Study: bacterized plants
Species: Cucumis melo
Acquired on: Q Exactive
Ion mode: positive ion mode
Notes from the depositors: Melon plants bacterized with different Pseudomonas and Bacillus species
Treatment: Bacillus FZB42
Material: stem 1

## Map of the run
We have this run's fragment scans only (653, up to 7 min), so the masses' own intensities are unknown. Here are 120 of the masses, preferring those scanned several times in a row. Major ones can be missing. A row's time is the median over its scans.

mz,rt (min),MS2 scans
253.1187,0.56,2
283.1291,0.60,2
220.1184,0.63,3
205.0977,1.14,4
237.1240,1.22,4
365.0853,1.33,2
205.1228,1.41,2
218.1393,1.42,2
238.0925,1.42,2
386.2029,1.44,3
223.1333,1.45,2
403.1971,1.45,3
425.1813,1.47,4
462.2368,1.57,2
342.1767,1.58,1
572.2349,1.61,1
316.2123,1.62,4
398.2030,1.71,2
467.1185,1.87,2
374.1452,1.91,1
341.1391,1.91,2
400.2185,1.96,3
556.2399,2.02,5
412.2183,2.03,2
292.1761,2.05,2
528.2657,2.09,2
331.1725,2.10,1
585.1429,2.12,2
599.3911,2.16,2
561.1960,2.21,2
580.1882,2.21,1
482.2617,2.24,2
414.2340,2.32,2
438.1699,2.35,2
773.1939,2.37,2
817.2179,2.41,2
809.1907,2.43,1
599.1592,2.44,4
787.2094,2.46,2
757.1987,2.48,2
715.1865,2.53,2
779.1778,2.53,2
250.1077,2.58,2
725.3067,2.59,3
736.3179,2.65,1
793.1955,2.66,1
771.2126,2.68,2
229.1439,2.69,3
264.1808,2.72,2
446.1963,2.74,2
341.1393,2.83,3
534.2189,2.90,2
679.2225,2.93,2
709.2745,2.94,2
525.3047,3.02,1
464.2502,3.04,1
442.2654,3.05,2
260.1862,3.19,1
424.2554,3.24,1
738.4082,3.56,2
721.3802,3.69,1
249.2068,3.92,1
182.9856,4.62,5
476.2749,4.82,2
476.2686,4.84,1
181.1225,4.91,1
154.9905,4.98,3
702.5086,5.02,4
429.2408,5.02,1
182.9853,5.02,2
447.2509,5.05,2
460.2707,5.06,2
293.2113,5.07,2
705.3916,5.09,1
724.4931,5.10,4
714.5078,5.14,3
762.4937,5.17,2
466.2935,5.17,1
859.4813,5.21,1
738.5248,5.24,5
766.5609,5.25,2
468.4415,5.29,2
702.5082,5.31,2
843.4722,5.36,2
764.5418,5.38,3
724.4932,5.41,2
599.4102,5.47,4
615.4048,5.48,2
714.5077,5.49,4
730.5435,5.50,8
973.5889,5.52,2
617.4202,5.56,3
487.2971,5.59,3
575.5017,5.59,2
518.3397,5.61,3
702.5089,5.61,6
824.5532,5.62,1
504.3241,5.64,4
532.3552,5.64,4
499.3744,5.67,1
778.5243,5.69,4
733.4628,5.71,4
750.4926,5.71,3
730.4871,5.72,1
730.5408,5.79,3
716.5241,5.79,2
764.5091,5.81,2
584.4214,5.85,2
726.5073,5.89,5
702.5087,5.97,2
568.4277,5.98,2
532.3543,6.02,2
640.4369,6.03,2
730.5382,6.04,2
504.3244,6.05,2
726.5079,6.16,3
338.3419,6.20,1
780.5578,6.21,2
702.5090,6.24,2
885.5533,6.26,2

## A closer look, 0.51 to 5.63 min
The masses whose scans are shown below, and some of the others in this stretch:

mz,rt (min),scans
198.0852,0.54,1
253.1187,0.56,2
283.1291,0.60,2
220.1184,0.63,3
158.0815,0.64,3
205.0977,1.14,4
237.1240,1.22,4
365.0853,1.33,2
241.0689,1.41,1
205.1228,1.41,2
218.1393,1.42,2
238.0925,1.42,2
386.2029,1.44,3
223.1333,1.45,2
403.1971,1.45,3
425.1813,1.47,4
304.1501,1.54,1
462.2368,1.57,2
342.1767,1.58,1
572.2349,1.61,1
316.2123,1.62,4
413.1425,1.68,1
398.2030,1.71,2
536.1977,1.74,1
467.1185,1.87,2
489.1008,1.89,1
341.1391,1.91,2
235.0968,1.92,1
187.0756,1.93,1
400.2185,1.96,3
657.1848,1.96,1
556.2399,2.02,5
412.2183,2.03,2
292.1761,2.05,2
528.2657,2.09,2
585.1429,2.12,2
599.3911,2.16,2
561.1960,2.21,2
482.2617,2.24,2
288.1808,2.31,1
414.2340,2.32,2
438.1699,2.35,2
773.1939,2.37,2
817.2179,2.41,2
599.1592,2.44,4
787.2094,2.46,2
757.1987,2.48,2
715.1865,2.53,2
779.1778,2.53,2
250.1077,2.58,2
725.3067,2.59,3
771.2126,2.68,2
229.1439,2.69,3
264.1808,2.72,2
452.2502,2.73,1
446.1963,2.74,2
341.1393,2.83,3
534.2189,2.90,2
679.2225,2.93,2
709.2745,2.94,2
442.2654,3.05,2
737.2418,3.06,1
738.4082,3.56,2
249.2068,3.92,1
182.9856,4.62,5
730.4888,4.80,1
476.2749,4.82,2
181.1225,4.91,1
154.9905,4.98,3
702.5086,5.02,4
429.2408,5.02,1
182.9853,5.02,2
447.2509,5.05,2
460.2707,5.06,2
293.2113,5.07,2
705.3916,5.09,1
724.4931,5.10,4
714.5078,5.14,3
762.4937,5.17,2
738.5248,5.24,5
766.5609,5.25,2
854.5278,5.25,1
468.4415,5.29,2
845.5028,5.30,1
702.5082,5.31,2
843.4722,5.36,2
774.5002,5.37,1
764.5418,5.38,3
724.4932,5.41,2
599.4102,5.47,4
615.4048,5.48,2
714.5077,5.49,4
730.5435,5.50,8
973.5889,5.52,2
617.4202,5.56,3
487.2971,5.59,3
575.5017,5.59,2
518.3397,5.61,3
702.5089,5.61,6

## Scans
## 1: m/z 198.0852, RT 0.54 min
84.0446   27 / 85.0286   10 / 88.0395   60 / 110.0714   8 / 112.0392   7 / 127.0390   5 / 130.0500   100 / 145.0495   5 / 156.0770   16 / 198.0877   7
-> Likely formula C8H11N3O3 ([M+H]+, ion C8H12N3O3+).
Fragment ions: 84.0446: C4H6NO+; 85.0286: C4H5O2+; 88.0395: C3H6NO2+; 110.0714: C5H8N3+ (C3H4O3 lost); 112.0392: C5H6NO2+ (C3H6N2O lost); 127.0390: C6H7O3+ (C2H5N3 lost); 130.0500: C5H8NO3+ (C3H4N2 lost); 156.0770: C6H10N3O2+ (C2H2O lost); 198.0877: C8H12N3O3+ (precursor)

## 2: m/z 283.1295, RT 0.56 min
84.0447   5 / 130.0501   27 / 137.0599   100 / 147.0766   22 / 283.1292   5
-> Likely formula C13H18N2O5 ([M+H]+, ion C13H19N2O5+). Likely class: Carboxylic acids and derivatives.
Structure candidates for C13H18N2O5 [M+H]+, most likely first: COc1cc(CNC(CCC(N)=O)C(=O)O)ccc1O: 0.13; COc1cc(CNC(=O)CCC(N)C(=O)O)ccc1O (in silico): 0.06; something else: 0.81
Fragment ions: 84.0447: C4H6NO+; 130.0501: C5H8NO3+; 137.0599: C8H9O2+; 147.0766: C5H11N2O3+; 283.1292: C13H19N2O5+ (precursor)

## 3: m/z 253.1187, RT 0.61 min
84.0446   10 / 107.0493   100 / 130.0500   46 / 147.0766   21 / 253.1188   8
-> Likely formula C12H16N2O4 ([M+H]+, ion C12H17N2O4+). Likely class: Carboxylic acids and derivatives.
Structure candidates for C12H16N2O4 [M+H]+, most likely first: NC(CCC(=O)NCc1ccc(O)cc1)C(=O)O: 0.42; NC(CCC(=O)NCc1ccccc1O)C(=O)O: 0.07; something else: 0.51
Fragment ions: 84.0446: C4H6NO+; 107.0493: C7H7O+; 130.0500: C5H8NO3+; 147.0766: C5H11N2O3+; 253.1188: C12H17N2O4+ (precursor)

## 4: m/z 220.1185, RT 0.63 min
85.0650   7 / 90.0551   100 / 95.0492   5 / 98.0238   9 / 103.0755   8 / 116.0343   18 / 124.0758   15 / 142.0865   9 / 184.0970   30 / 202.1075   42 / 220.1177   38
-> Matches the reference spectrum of pantothenic acid. Formula C9H17NO5, ion [M+H]+, structure CC(C)(CO)C(O)C(=O)NCCC(=O)O. (Organooxygen compounds).
Fragment ions: 85.0650: C5H9O+; 90.0551: C3H8NO2+; 95.0492: C6H7O+; 98.0238: C4H4NO2+; 103.0755: C5H11O2+ (*C(O)C(C)(C)CO); 116.0343: C4H6NO3+ (*C(=O)NCCC(=O)O); 124.0758: C7H10NO+; 142.0865: C7H12NO2+ (C2H6O3 lost); 184.0970: C9H14NO3+ (2 H2O lost); 202.1075: C9H16NO4+ (H2O lost); 220.1177: C9H18NO5+ (precursor)

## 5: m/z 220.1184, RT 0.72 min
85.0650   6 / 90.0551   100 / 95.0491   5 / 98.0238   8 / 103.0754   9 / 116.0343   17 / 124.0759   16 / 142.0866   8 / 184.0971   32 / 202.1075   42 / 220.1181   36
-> Putatively pantothenic acid (C9H17NO5, [M+H]+): CC(C)(CO)C(O)C(=O)NCCC(=O)O. Belongs to Organic oxygen compounds / Organooxygen compounds.
Fragment ions: 85.0650: C5H9O+; 90.0551: C3H8NO2+; 95.0491: C6H7O+; 98.0238: C4H4NO2+; 103.0754: C5H11O2+ (*C(O)C(C)(C)CO); 116.0343: C4H6NO3+ (*C(=O)NCCC(=O)O); 124.0759: C7H10NO+; 142.0866: C7H12NO2+ (C2H6O3 lost); 184.0971: C9H14NO3+ (2 H2O lost); 202.1075: C9H16NO4+ (H2O lost); 220.1181: C9H18NO5+ (precursor)

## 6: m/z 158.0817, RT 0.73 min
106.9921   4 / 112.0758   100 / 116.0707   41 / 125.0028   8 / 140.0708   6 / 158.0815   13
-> C7H11NO3, seen as [M+H]+; assigned to N-acetylproline, CC(=O)N1CCCC1C(=O)O. Likely class: Carboxylic acids and derivatives.
Structure candidates for C7H11NO3 [M+H]+, most likely first: N-acetylproline, CC(=O)N1CCCC1C(=O)O: 0.92; something else: 0.08
Fragment ions: 112.0758: C6H10NO+ (CH2O2 lost); 116.0707: C5H10NO2+ (C2H2O lost); 140.0708: C7H10NO2+ (H2O lost); 158.0815: C7H12NO3+ (precursor)

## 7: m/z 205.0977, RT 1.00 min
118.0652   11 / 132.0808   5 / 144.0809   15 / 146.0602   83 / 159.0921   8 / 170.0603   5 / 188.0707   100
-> [M+H]+, C11H12N2O2, NC(Cc1c[nH]c2ccccc12)C(=O)O, Tryptophan [level 2] The spectrum does not separate it from O=C(O)CNCc1c[nH]c2ccccc12. Class: Organoheterocyclic compounds > Indoles and derivatives.
Fragment ions: 118.0652: C8H8N+ (C3H5NO2 lost); 132.0808: C9H10N+ (C2H3NO2 lost); 144.0809: C10H10N+ (CH3NO2 lost); 146.0602: C9H8NO+ (C2H5NO lost); 159.0921: C10H11N2+ (CH2O2 lost); 170.0603: C11H8NO+ (H2O + NH3 lost); 188.0707: C11H10NO2+ (NH3 lost)

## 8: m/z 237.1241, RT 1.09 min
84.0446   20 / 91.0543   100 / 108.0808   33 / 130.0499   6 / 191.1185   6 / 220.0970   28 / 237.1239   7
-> Likely formula C12H16N2O3 ([M+H]+, ion C12H17N2O3+). Likely class: Carboxylic acids and derivatives.
Structure candidates for C12H16N2O3 [M+H]+, most likely first: 2-amino-5-(benzylamino)-5-oxopentanoic acid, NC(CCC(=O)NCc1ccccc1)C(=O)O (in silico): 0.22; something else: 0.78
Fragment ions: 84.0446: C4H6NO+; 91.0543: C7H7+; 108.0808: C7H10N+; 130.0499: C5H8NO3+; 191.1185: C11H15N2O+ (CH2O2 lost); 220.0970: C12H14NO3+ (NH3 lost); 237.1239: C12H17N2O3+ (precursor)

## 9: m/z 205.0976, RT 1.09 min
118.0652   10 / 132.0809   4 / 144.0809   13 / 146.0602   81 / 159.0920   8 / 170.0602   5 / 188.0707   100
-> Neutral formula C11H12N2O2 ([M+H]+); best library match Tryptophan, SMILES NC(Cc1c[nH]c2ccccc12)C(=O)O. The spectrum does not separate it from O=C(O)CNCc1c[nH]c2ccccc12. (Organoheterocyclic compounds / Indoles and derivatives).
Fragment ions: 118.0652: C8H8N+ (C3H5NO2 lost); 132.0809: C9H10N+ (C2H3NO2 lost); 144.0809: C10H10N+ (CH3NO2 lost); 146.0602: C9H8NO+ (C2H5NO lost); 159.0920: C10H11N2+ (CH2O2 lost); 170.0602: C11H8NO+ (H2O + NH3 lost); 188.0707: C11H10NO2+ (NH3 lost)

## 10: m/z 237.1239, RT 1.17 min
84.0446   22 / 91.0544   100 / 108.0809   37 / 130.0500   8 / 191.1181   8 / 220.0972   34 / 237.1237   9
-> Likely formula C12H16N2O3 ([M+H]+, ion C12H17N2O3+). Likely class: Carboxylic acids and derivatives.
Structure candidates for C12H16N2O3 [M+H]+, most likely first: 2-amino-5-(benzylamino)-5-oxopentanoic acid, NC(CCC(=O)NCc1ccccc1)C(=O)O (in silico): 0.22; something else: 0.78
Fragment ions: 84.0446: C4H6NO+; 91.0544: C7H7+; 108.0809: C7H10N+; 130.0500: C5H8NO3+; 191.1181: C11H15N2O+ (CH2O2 lost); 220.0972: C12H14NO3+ (NH3 lost); 237.1237: C12H17N2O3+ (precursor)

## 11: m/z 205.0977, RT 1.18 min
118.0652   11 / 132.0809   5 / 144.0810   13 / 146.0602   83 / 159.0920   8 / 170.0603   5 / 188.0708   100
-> Level 2: Tryptophan | C11H12N2O2 | [M+H]+ | NC(Cc1c[nH]c2ccccc12)C(=O)O Ambiguous: O=C(O)CNCc1c[nH]c2ccccc12 fits too. (Indoles and derivatives).
Fragment ions: 118.0652: C8H8N+ (C3H5NO2 lost); 132.0809: C9H10N+ (C2H3NO2 lost); 144.0810: C10H10N+ (CH3NO2 lost); 146.0602: C9H8NO+ (C2H5NO lost); 159.0920: C10H11N2+ (CH2O2 lost); 170.0603: C11H8NO+ (H2O + NH3 lost); 188.0708: C11H10NO2+ (NH3 lost)

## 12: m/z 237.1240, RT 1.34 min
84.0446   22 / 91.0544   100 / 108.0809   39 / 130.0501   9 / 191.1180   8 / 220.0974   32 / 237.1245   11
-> Likely formula C12H16N2O3 ([M+H]+, ion C12H17N2O3+). Likely class: Carboxylic acids and derivatives.
Structure candidates for C12H16N2O3 [M+H]+, most likely first: 2-amino-5-(benzylamino)-5-oxopentanoic acid, NC(CCC(=O)NCc1ccccc1)C(=O)O (in silico): 0.22; something else: 0.78
Fragment ions: 84.0446: C4H6NO+; 91.0544: C7H7+; 108.0809: C7H10N+; 130.0501: C5H8NO3+; 191.1180: C11H15N2O+ (CH2O2 lost); 220.0974: C12H14NO3+ (NH3 lost); 237.1245: C12H17N2O3+ (precursor)

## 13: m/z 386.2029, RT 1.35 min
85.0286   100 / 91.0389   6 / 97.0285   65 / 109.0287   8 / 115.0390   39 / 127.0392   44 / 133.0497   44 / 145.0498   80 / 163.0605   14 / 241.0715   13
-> Likely formula C15H28O10 ([M+NH4]+, ion C15H32NO10+).
Structure candidates for C15H28O10 [M+NH4]+, most likely first: CCCCOC1OC(COC2OCC(O)C(O)C2O)C(O)C(O)C1O (in silico): 0.07; CCC(C)OC1OC(COC2OCC(O)C(O)C2O)C(O)C(O)C1O (in silico): 0.05; CC(C)COC1OC(COC2OCC(O)C(O)C2O)C(O)C(O)C1O (in silico): 0.04; something else: 0.84
Fragment ions: 85.0286: C4H5O2+; 91.0389: C3H7O3+; 97.0285: C5H5O2+; 109.0287: C6H5O2+; 115.0390: C5H7O3+; 127.0392: C6H7O3+; 133.0497: C5H9O4+; 145.0498: C6H9O4+; 163.0605: C6H11O5+

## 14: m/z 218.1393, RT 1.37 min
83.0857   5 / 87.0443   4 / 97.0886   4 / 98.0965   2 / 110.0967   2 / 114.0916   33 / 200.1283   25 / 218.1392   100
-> Composition C10H20NO4+; not identified further.
Fragment ions: 83.0857: C6H11+; 87.0443: C4H7O2+; 98.0965: C6H12N+; 110.0967: C7H12N+; 114.0916: C6H12NO+; 200.1283: C10H18NO3+ (H2O lost); 218.1392: C10H20NO4+ (precursor)

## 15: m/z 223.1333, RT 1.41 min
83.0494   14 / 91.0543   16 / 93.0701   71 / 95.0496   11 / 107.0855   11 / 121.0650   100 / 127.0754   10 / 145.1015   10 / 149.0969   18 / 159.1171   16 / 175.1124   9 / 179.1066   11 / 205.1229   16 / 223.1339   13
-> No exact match. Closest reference: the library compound, CC(=O)CCCCC(=O)CCCCC(=O)O ([M+H-H2O]+ 211.1329), shifted by +12.0000 (+C). That gives C13H19O3+. The formula is firmer than the structure.
Fragment ions: 83.0494: C5H7O+; 91.0543: C7H7+; 93.0701: C7H9+; 95.0496: C6H7O+; 107.0855: C8H11+; 121.0650: C8H9O+; 127.0754: C7H11O2+ (C6H8O lost); 145.1015: C11H13+ (C2H6O3 lost); 159.1171: C12H15+ (CH2O2 + H2O lost); 175.1124: C12H15O+ (CH4O2 lost); 205.1229: C13H17O2+ (H2O lost); 223.1339: C13H19O3+ (precursor)

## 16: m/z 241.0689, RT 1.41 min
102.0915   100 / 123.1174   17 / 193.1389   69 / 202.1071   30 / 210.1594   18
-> No confident formula. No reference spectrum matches.

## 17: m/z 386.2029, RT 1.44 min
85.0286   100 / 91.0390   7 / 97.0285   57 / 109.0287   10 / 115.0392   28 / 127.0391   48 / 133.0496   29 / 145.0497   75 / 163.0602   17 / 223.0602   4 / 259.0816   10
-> Likely formula C15H28O10 ([M+NH4]+, ion C15H32NO10+).
Structure candidates for C15H28O10 [M+NH4]+, most likely first: CCCCOC1OC(COC2OCC(O)C(O)C2O)C(O)C(O)C1O (in silico): 0.07; CCC(C)OC1OC(COC2OCC(O)C(O)C2O)C(O)C(O)C1O (in silico): 0.05; CC(C)COC1OC(COC2OCC(O)C(O)C2O)C(O)C(O)C1O (in silico): 0.04; something else: 0.84
Fragment ions: 85.0286: C4H5O2+; 91.0390: C3H7O3+; 97.0285: C5H5O2+; 109.0287: C6H5O2+; 115.0392: C5H7O3+; 127.0391: C6H7O3+; 133.0496: C5H9O4+; 145.0497: C6H9O4+; 163.0602: C6H11O5+

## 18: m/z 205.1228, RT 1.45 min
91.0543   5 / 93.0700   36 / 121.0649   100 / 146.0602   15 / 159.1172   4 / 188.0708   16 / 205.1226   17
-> Composition C13H17O2+; not identified further. Another ion of the same compound would help confirm this.
Fragment ions: 91.0543: C7H7+; 93.0700: C7H9+; 121.0649: C8H9O+ (C5H8O lost); 159.1172: C12H15+ (CH2O2 lost); 205.1226: C13H17O2+ (precursor)

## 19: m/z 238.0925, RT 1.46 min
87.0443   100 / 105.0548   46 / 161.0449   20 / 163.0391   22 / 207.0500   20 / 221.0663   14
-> Likely formula C8H12O7 ([M+NH4]+, ion C8H16NO7+). Likely class: Carboxylic acids and derivatives.
Fragment ions: 87.0443: C4H7O2+; 105.0548: C4H9O3+; 161.0449: C6H9O5+ (C2H7NO2 lost); 207.0500: C7H11O7+ (CH5N lost); 221.0663: C8H13O7+ (NH3 lost)

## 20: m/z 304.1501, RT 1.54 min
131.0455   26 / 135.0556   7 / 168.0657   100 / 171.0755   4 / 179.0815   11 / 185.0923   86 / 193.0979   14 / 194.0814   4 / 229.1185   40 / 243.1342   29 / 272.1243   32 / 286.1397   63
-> Ion formula probably C12H22N3O6+.
Fragment ions: 131.0455: C4H7N2O3+; 135.0556: C7H7N2O+; 168.0657: C8H10NO3+; 179.0815: C9H11N2O2+; 185.0923: C8H13N2O3+; 193.0979: C10H13N2O2+; 194.0814: C10H12NO3+; 229.1185: C10H17N2O4+ (C2H5NO2 lost); 243.1342: C11H19N2O4+ (CH3NO2 lost); 272.1243: C11H18N3O5+ (CH4O lost); 286.1397: C12H20N3O5+ (H2O lost)

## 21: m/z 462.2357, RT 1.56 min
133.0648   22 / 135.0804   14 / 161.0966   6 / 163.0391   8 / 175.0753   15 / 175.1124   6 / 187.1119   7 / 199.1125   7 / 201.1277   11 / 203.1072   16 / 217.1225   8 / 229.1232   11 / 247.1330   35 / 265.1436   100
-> Likely formula C21H32O10 ([M+NH4]+, ion C21H36NO10+). Likely class: Prenol lipids.
Structure candidates for C21H32O10 [M+NH4]+, most likely first: dihydrophaseic acid 4-O-glucoside, CC(C=CC1(O)C2(C)COC1(C)CC(OC1OC(CO)C(O)C(O)C1O)C2)=CC(=O)O: 0.27; CC1C2(OC3OC(CO)C(O)C(O)C3O)CC34CC(=O)OC3(CC(O)C4C)C1(C)CO2: 0.05; something else: 0.68
Fragment ions: 133.0648: C9H9O+; 135.0804: C9H11O+; 161.0966: C11H13O+; 163.0391: C9H7O3+; 175.0753: C11H11O2+; 175.1124: C12H15O+; 187.1119: C13H15O+; 199.1125: C14H15O+; 201.1277: C14H17O+; 203.1072: C13H15O2+; 217.1225: C14H17O2+; 229.1232: C15H17O2+; 247.1330: C15H19O3+; 265.1436: C15H21O4+

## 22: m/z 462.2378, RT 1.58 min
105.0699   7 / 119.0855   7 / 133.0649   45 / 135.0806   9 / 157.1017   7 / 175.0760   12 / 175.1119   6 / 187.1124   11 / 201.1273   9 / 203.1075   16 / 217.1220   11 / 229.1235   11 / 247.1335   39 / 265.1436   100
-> Small ions: 157.1017 C12H13+, 135.0806 C9H11O+, 119.0855 C9H11+, 105.0699 C8H9+. No confident formula. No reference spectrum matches.

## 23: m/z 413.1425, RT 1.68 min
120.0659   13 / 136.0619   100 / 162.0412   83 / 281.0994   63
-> [M+H]+, C15H20N6O8, CC(O)C(NC(=O)Nc1ncnc2c1ncn2C1OC(CO)C(O)C1O)C(=O)O, N6-Threonylcarbamoyladenosine [level 2] No standard was run, so an isomer is possible. Compound class: Nucleosides, nucleotides, and analogues > Purine nucleosides.
Fragment ions: 120.0659: C4H10NO3+ (*NC(C(=O)O)C(C)O); 136.0619: C5H6N5+ protonated adenine; 162.0412: C6H4N5O+; 281.0994: C10H13N6O4+ (*n1cnc2c(NC(=O)NC(C(=O)O)C(C)O)ncnc21)

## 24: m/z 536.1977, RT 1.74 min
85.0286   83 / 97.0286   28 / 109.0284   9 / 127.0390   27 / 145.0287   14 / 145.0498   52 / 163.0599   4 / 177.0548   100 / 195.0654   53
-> Likely formula C22H30O14 ([M+NH4]+, ion C22H34NO14+). Likely class: Organooxygen compounds.
Structure candidates for C22H30O14 [M+NH4]+, most likely first: COc1cc(C=CC(=O)O)ccc1OC1OC(COC2OC(CO)C(O)C(O)C2O)C(O)C(O)C1O (in silico): 0.07; COc1cc(C=CC(=O)O)ccc1OC1OC(CO)C(OC2OC(CO)C(O)C(O)C2O)C(O)C1O: 0.04; COc1cc(C=CC(=O)O)ccc1OC1OC(CO)C(O)C(O)C1OC1OC(CO)C(O)C(O)C1O (in silico): 0.03; something else: 0.86
Fragment ions: 85.0286: C4H5O2+; 97.0286: C5H5O2+; 109.0284: C6H5O2+; 127.0390: C6H7O3+; 145.0287: C9H5O2+; 145.0498: C6H9O4+; 163.0599: C6H11O5+; 177.0548: C10H9O3+; 195.0654: C10H11O4+

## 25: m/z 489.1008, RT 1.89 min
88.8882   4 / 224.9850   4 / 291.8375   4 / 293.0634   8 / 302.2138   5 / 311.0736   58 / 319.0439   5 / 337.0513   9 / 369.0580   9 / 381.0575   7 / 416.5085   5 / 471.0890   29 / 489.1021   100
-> Likely formula C21H22O12 ([M+Na]+, ion C21H22NaO12+).
Fragment ions: 293.0634: C12H14NaO7+; 311.0736: C12H16NaO8+; 369.0580: C17H14NaO8+; 381.0575: C18H14NaO8+; 471.0890: C21H20NaO11+ (H2O lost); 489.1021: C21H22NaO12+ (precursor)

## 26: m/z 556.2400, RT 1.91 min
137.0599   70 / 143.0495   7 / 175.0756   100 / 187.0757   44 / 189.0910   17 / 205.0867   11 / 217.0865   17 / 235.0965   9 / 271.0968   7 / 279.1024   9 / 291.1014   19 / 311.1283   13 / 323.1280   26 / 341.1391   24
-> [M+NH4]+ of C26H34O12; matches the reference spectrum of COc1cc(C(O)C2COC(c3ccc(OC4OC(CO)C(O)C(O)C4O)c(OC)c3)C2CO)ccc1O. No standard was run, so an isomer is possible. Belongs to Lignan glycosides.
Fragment ions: 137.0599: C8H9O2+; 175.0756: C11H11O2+; 187.0757: C12H11O2+; 189.0910: C12H13O2+; 205.0867: C12H13O3+; 217.0865: C13H13O3+; 271.0968: C16H15O4+; 279.1024: C18H15O3+; 291.1014: C19H15O3+

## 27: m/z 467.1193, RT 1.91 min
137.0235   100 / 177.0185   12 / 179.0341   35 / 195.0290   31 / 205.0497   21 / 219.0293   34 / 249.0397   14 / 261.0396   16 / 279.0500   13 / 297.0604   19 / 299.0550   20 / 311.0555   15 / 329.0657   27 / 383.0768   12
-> Appears at about the same time as scan 25, and the two masses fit one molecule, C21H22O12, as [M+Na]+ there and [M+H]+ here. The ion is then C21H23O12+.
Fragment ions: 137.0235: C7H5O3+; 177.0185: C9H5O4+; 179.0341: C9H7O4+; 195.0290: C9H7O5+; 205.0497: C11H9O4+; 219.0293: C11H7O5+; 249.0397: C12H9O6+; 261.0396: C13H9O6+; 279.0500: C13H11O7+; 297.0604: C13H13O8+; 299.0550: C16H11O6+; 329.0657: C17H13O7+; 383.0768: C20H15O8+

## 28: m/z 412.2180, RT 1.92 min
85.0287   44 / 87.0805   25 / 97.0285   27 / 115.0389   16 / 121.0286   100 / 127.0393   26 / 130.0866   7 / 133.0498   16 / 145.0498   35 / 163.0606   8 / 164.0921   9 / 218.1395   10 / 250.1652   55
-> Composition C17H34NO10+; not identified further.
Fragment ions: 85.0287: C4H5O2+; 87.0805: C5H11O+; 97.0285: C5H5O2+; 115.0389: C5H7O3+; 121.0286: C7H5O2+; 127.0393: C6H7O3+; 133.0498: C5H9O4+; 145.0498: C6H9O4+; 163.0606: C6H11O5+; 164.0921: C6H14NO4+; 218.1395: C10H20NO4+; 250.1652: C11H24NO5+

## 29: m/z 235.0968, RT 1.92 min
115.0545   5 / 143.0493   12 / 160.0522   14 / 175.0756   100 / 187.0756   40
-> Composition C13H15O4+; not identified further.
Structure candidates for C13H16O5 [M+H-H2O]+, most likely first: COc1cc(C2OCC3C(O)OCC23)ccc1O (in silico): 0.11; something else: 0.89
Fragment ions: 115.0545: C9H7+; 143.0493: C10H7O+ (C3H8O3 lost); 160.0522: C10H8O2+•; 175.0756: C11H11O2+ (C2H4O2 lost); 187.0756: C12H11O2+ (CH4O2 lost)

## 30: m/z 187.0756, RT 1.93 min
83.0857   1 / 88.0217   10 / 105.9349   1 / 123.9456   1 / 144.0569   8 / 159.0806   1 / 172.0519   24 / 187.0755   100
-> Composition C12H11O2+; not identified further.
Fragment ions: 144.0569: C10H8O+•; 159.0806: C11H11O+ (CO lost); 172.0519: C11H8O2+•; 187.0755: C12H11O2+ (precursor)

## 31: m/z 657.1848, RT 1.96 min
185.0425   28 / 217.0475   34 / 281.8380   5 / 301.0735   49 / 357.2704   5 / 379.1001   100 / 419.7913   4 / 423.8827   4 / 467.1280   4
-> Formula candidates: C27H40NaO13P2+, score 0.23. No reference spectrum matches.

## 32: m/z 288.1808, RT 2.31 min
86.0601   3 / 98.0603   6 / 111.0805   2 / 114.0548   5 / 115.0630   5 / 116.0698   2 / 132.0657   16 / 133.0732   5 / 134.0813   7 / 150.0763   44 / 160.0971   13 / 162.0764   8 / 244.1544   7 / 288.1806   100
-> Ion formula probably C14H26NO5+.
Fragment ions: 86.0601: C4H8NO+; 98.0603: C5H8NO+; 111.0805: C7H11O+; 114.0548: C5H8NO2+; 116.0698: C5H10NO2+; 132.0657: C5H10NO3+; 134.0813: C5H12NO3+; 150.0763: C5H12NO4+; 160.0971: C7H14NO3+; 162.0764: C6H12NO4+; 244.1544: C12H22NO4+ (C2H4O lost); 288.1806: C14H26NO5+ (precursor)

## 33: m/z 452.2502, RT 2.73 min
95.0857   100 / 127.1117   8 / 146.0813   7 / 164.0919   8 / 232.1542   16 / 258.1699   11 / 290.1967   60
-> Neutral losses: C6H10O5 to 290.1967. Formula candidates: C20H38NO10+, score 0.83. Top candidate: [M+NH4]+ of C20H34O10. Assuming C20H38NO10+: fragments: 290.1967 C14H28NO5+, 258.1699 C13H24NO4+, 232.1542 C11H22NO4+, 164.0919 C6H14NO4+, 127.1117 C8H15O+, 95.0857 C7H11+. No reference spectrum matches.

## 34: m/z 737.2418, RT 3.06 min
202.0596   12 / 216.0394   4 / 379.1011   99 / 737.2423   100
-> Formula candidates: C31H46O18P+, score 0.13. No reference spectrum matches.

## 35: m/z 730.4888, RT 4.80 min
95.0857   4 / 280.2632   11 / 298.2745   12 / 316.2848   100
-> Formula candidates: C42H68NO9+, score 0.53. Top candidate: [M+H]+ of C42H67NO9. Assuming C42H68NO9+: peaks explained: 316.2848 C18H38NO3+, 298.2745 C18H36NO2+, 280.2632 C18H34NO+, 95.0857 C7H11+. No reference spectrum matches.

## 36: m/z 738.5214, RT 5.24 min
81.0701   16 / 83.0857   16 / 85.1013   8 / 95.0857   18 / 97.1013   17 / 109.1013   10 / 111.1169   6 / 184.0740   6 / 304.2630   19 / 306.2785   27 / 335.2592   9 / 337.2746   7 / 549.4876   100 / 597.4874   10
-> Small ions: 111.1169 C8H15+, 109.1013 C8H13+, 97.1013 C7H13+, 95.0857 C7H11+, 85.1013 C6H13+, 83.0857 C6H11+, 81.0701 C6H9+. Formula candidates: C47H68N3O4+, score 0.13. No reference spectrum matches.

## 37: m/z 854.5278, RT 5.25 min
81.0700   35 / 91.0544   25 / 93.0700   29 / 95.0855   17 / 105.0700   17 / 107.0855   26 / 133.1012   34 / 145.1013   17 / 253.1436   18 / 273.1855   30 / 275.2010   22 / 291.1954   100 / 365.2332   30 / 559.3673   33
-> Small ions: 145.1013 C11H13+, 133.1012 C10H13+, 107.0855 C8H11+, 105.0700 C8H9+, 95.0855 C7H11+, 93.0700 C7H9+, 91.0544 C7H7+, 81.0700 C6H9+. Possible markers: 91.0544 (benzyl or tropylium). No confident formula. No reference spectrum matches.

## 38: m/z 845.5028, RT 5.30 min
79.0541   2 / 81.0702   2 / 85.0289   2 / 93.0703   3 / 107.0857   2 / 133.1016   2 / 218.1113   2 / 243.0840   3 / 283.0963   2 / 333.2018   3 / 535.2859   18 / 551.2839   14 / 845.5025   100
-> Small ions: 133.1016 C10H13+, 107.0857 C8H11+, 93.0703 C7H9+, 85.0289 C4H5O2+, 81.0702 C6H9+, 79.0541 C6H7+. No confident formula. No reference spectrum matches.

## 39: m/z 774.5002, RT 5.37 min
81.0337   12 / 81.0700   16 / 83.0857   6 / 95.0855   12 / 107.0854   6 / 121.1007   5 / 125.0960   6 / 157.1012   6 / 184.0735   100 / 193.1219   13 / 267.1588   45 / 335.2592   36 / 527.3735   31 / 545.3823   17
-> Small ions: 157.1012 C12H13+, 125.0960 C8H13O+, 121.1007 C9H13+, 107.0854 C8H11+, 95.0855 C7H11+, 83.0857 C6H11+, 81.0700 C6H9+, 81.0337 C5H5O+. No confident formula. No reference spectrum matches.

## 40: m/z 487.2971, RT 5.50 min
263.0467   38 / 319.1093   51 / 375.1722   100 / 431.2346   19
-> Tentatively CC(C)(C)c1cc2c(c(C(C)(C)C)c1)OP(=O)(O)Oc1c(cc(C(C)(C)C)cc1C(C)(C)C)C2 (C29H43O4P, [M+H]+). Likely class: Organic phosphoric acids and derivatives.
Structure candidates for C29H43O4P [M+H]+, most likely first: CC(C)(C)c1cc2c(c(C(C)(C)C)c1)OP(=O)(O)Oc1c(cc(C(C)(C)C)cc1C(C)(C)C)C2: 0.54; CC(C)(C)c1ccc2c(C(C)(C)C)c1Cc1c(C(C)(C)C)ccc(c1C(C)(C)C)OP(=O)(O)O2: 0.04; COP1(=O)Oc2c(cc(C(C)(C)C)cc2C(C)(C)C)-c2cc(C(C)(C)C)cc(C(C)(C)C)c2O1: 0.04; CC(C)(C)c1cc2c(c(C(C)(C)C)c1)Cc1c(cc(C(C)(C)C)cc1C(C)(C)C)OP(=O)(O)O2: 0.04; something else: 0.34
Fragment ions: 263.0467: C13H12O4P+; 319.1093: C17H20O4P+; 375.1722: C21H28O4P+; 431.2346: C25H36O4P+ (C4H8 lost)

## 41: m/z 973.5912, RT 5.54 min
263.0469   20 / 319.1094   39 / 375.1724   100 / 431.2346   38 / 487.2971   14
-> Elutes with scan 40, and the two masses fit one molecule, C29H43O4P, as [M+H]+ there and [2M+H]+ here. So this ion is probably C58H87O8P2+.
Fragment ions: 263.0469: C13H12O4P+; 319.1094: C17H20O4P+; 375.1724: C21H28O4P+; 431.2346: C25H36O4P+

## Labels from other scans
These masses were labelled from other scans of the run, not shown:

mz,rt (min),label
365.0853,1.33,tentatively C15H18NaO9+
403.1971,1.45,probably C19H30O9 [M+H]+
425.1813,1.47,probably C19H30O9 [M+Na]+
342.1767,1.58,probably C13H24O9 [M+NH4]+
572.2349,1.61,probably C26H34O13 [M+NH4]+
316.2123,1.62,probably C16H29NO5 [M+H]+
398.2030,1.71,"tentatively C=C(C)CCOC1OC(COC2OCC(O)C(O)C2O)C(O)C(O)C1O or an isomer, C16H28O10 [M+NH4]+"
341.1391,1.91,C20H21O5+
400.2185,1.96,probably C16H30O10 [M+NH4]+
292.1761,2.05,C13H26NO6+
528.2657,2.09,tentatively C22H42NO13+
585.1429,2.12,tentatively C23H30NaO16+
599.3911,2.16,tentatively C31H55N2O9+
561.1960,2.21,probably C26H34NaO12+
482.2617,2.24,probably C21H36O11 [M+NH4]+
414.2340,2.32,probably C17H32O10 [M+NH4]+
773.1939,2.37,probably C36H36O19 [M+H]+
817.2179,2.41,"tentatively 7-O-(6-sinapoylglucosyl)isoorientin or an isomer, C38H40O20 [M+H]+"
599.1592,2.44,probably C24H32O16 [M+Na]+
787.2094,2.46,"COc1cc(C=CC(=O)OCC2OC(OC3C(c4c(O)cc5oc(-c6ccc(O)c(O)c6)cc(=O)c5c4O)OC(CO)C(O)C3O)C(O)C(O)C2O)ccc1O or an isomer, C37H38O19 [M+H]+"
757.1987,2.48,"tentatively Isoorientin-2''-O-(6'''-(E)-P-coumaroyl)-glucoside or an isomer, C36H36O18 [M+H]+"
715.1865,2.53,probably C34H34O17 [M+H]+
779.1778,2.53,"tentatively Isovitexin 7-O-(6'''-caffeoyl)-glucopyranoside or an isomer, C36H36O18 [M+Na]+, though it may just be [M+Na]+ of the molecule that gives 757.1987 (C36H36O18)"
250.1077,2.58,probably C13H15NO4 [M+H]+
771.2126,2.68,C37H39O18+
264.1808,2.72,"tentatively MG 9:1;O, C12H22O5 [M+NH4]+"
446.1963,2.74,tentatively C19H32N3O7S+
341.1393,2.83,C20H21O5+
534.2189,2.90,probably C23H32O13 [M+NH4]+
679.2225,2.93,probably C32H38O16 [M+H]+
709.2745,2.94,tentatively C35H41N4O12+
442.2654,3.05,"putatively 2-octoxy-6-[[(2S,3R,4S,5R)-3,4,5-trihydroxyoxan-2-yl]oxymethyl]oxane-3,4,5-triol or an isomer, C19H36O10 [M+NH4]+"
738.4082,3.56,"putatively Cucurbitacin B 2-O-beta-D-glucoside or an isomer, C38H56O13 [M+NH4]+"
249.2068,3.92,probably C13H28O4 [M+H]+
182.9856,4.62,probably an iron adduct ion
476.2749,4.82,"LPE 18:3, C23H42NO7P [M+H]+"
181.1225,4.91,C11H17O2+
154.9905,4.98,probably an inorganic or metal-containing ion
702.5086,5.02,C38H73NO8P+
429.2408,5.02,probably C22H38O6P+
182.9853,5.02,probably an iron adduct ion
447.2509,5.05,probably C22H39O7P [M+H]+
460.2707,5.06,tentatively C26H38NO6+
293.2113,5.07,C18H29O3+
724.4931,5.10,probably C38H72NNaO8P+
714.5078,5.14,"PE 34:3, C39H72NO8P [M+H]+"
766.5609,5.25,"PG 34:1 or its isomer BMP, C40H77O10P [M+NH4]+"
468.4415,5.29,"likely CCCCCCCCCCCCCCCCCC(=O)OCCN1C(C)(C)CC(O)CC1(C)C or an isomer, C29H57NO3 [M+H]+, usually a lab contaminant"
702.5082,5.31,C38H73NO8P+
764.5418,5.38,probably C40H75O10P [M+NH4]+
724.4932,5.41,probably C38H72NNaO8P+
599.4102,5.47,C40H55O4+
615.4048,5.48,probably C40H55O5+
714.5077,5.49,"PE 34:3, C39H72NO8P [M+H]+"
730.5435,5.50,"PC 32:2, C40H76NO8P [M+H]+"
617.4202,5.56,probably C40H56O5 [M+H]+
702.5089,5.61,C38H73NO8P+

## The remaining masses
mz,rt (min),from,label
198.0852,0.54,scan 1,probably C8H11N3O3 [M+H]+
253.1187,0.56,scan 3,probably C12H16N2O4 [M+H]+
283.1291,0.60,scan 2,probably C13H18N2O5 [M+H]+
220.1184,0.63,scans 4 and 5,"putatively pantothenic acid, C9H17NO5 [M+H]+"
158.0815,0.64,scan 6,"N-acetylproline, C7H11NO3 [M+H]+"
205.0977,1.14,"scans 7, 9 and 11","putatively Tryptophan or an isomer, C11H12N2O2 [M+H]+"
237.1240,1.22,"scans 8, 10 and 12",probably C12H16N2O3 [M+H]+
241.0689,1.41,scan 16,unassigned
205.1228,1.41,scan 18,probably C13H17O2+
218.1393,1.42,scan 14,C10H20NO4+
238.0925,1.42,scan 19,probably C8H12O7 [M+NH4]+
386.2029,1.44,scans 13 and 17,probably C15H28O10 [M+NH4]+
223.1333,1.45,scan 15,C13H19O3+
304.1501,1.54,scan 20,tentatively C12H22N3O6+
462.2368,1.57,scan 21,probably C21H32O10 [M+NH4]+
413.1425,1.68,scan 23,"putatively N6-Threonylcarbamoyladenosine, C15H20N6O8 [M+H]+"
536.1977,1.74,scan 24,probably C22H30O14 [M+NH4]+
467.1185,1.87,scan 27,probably C21H22O12 [M+H]+
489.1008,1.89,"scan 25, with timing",probably [M+Na]+ of the molecule that gives 467.1185 (C21H22O12)
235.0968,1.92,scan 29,C13H15O4+
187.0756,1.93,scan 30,C12H11O2+
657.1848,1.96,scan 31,unassigned
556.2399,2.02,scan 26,"putatively COc1cc(C(O)C2COC(c3ccc(OC4OC(CO)C(O)C(O)C4O)c(OC)c3)C2CO)ccc1O or an isomer, C26H34O12 [M+NH4]+"
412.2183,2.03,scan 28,C17H34NO10+
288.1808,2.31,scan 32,tentatively C14H26NO5+
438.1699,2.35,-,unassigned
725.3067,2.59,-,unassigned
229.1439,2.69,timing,probably [M+H-H2O]+ of the molecule that gives 264.1808 (tentatively MG 9:1;O)
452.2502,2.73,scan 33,unassigned
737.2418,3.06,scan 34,unassigned
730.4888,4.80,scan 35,unassigned
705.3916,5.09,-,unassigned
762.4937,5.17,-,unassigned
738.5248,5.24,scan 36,unassigned
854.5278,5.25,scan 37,unassigned
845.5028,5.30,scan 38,unassigned
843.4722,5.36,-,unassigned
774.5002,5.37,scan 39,unassigned
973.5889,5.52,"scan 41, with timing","probably [2M+H]+ of the molecule that gives 487.2971 (C29H43O4P), usually a lab contaminant"
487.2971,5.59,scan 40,"tentatively CC(C)(C)c1cc2c(c(C(C)(C)C)c1)OP(=O)(O)Oc1c(cc(C(C)(C)C)cc1C(C)(C)C)C2, C29H43O4P [M+H]+, usually a lab contaminant"
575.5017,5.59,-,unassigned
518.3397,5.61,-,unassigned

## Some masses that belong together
- At 1.87 min, 2 masses probably come from one molecule, C21H22O12: 467.1185 [M+H]+ and 489.1008 [M+Na]+.
- At 2.72 min, 2 masses probably come from one molecule, tentatively MG 9:1;O (C12H22O5): 264.1808 [M+NH4]+ and 229.1439 [M+H-H2O]+.
- At 5.59 min, 2 masses probably come from one molecule, tentatively CC(C)(C)c1cc2c(c(C(C)(C)C)c1)OP(=O)(O)Oc1c(cc(C(C)(C)C)cc1C(C)(C)C)C2 (C29H43O4P), usually a lab contaminant: 487.2971 [M+H]+ and 973.5889 [2M+H]+.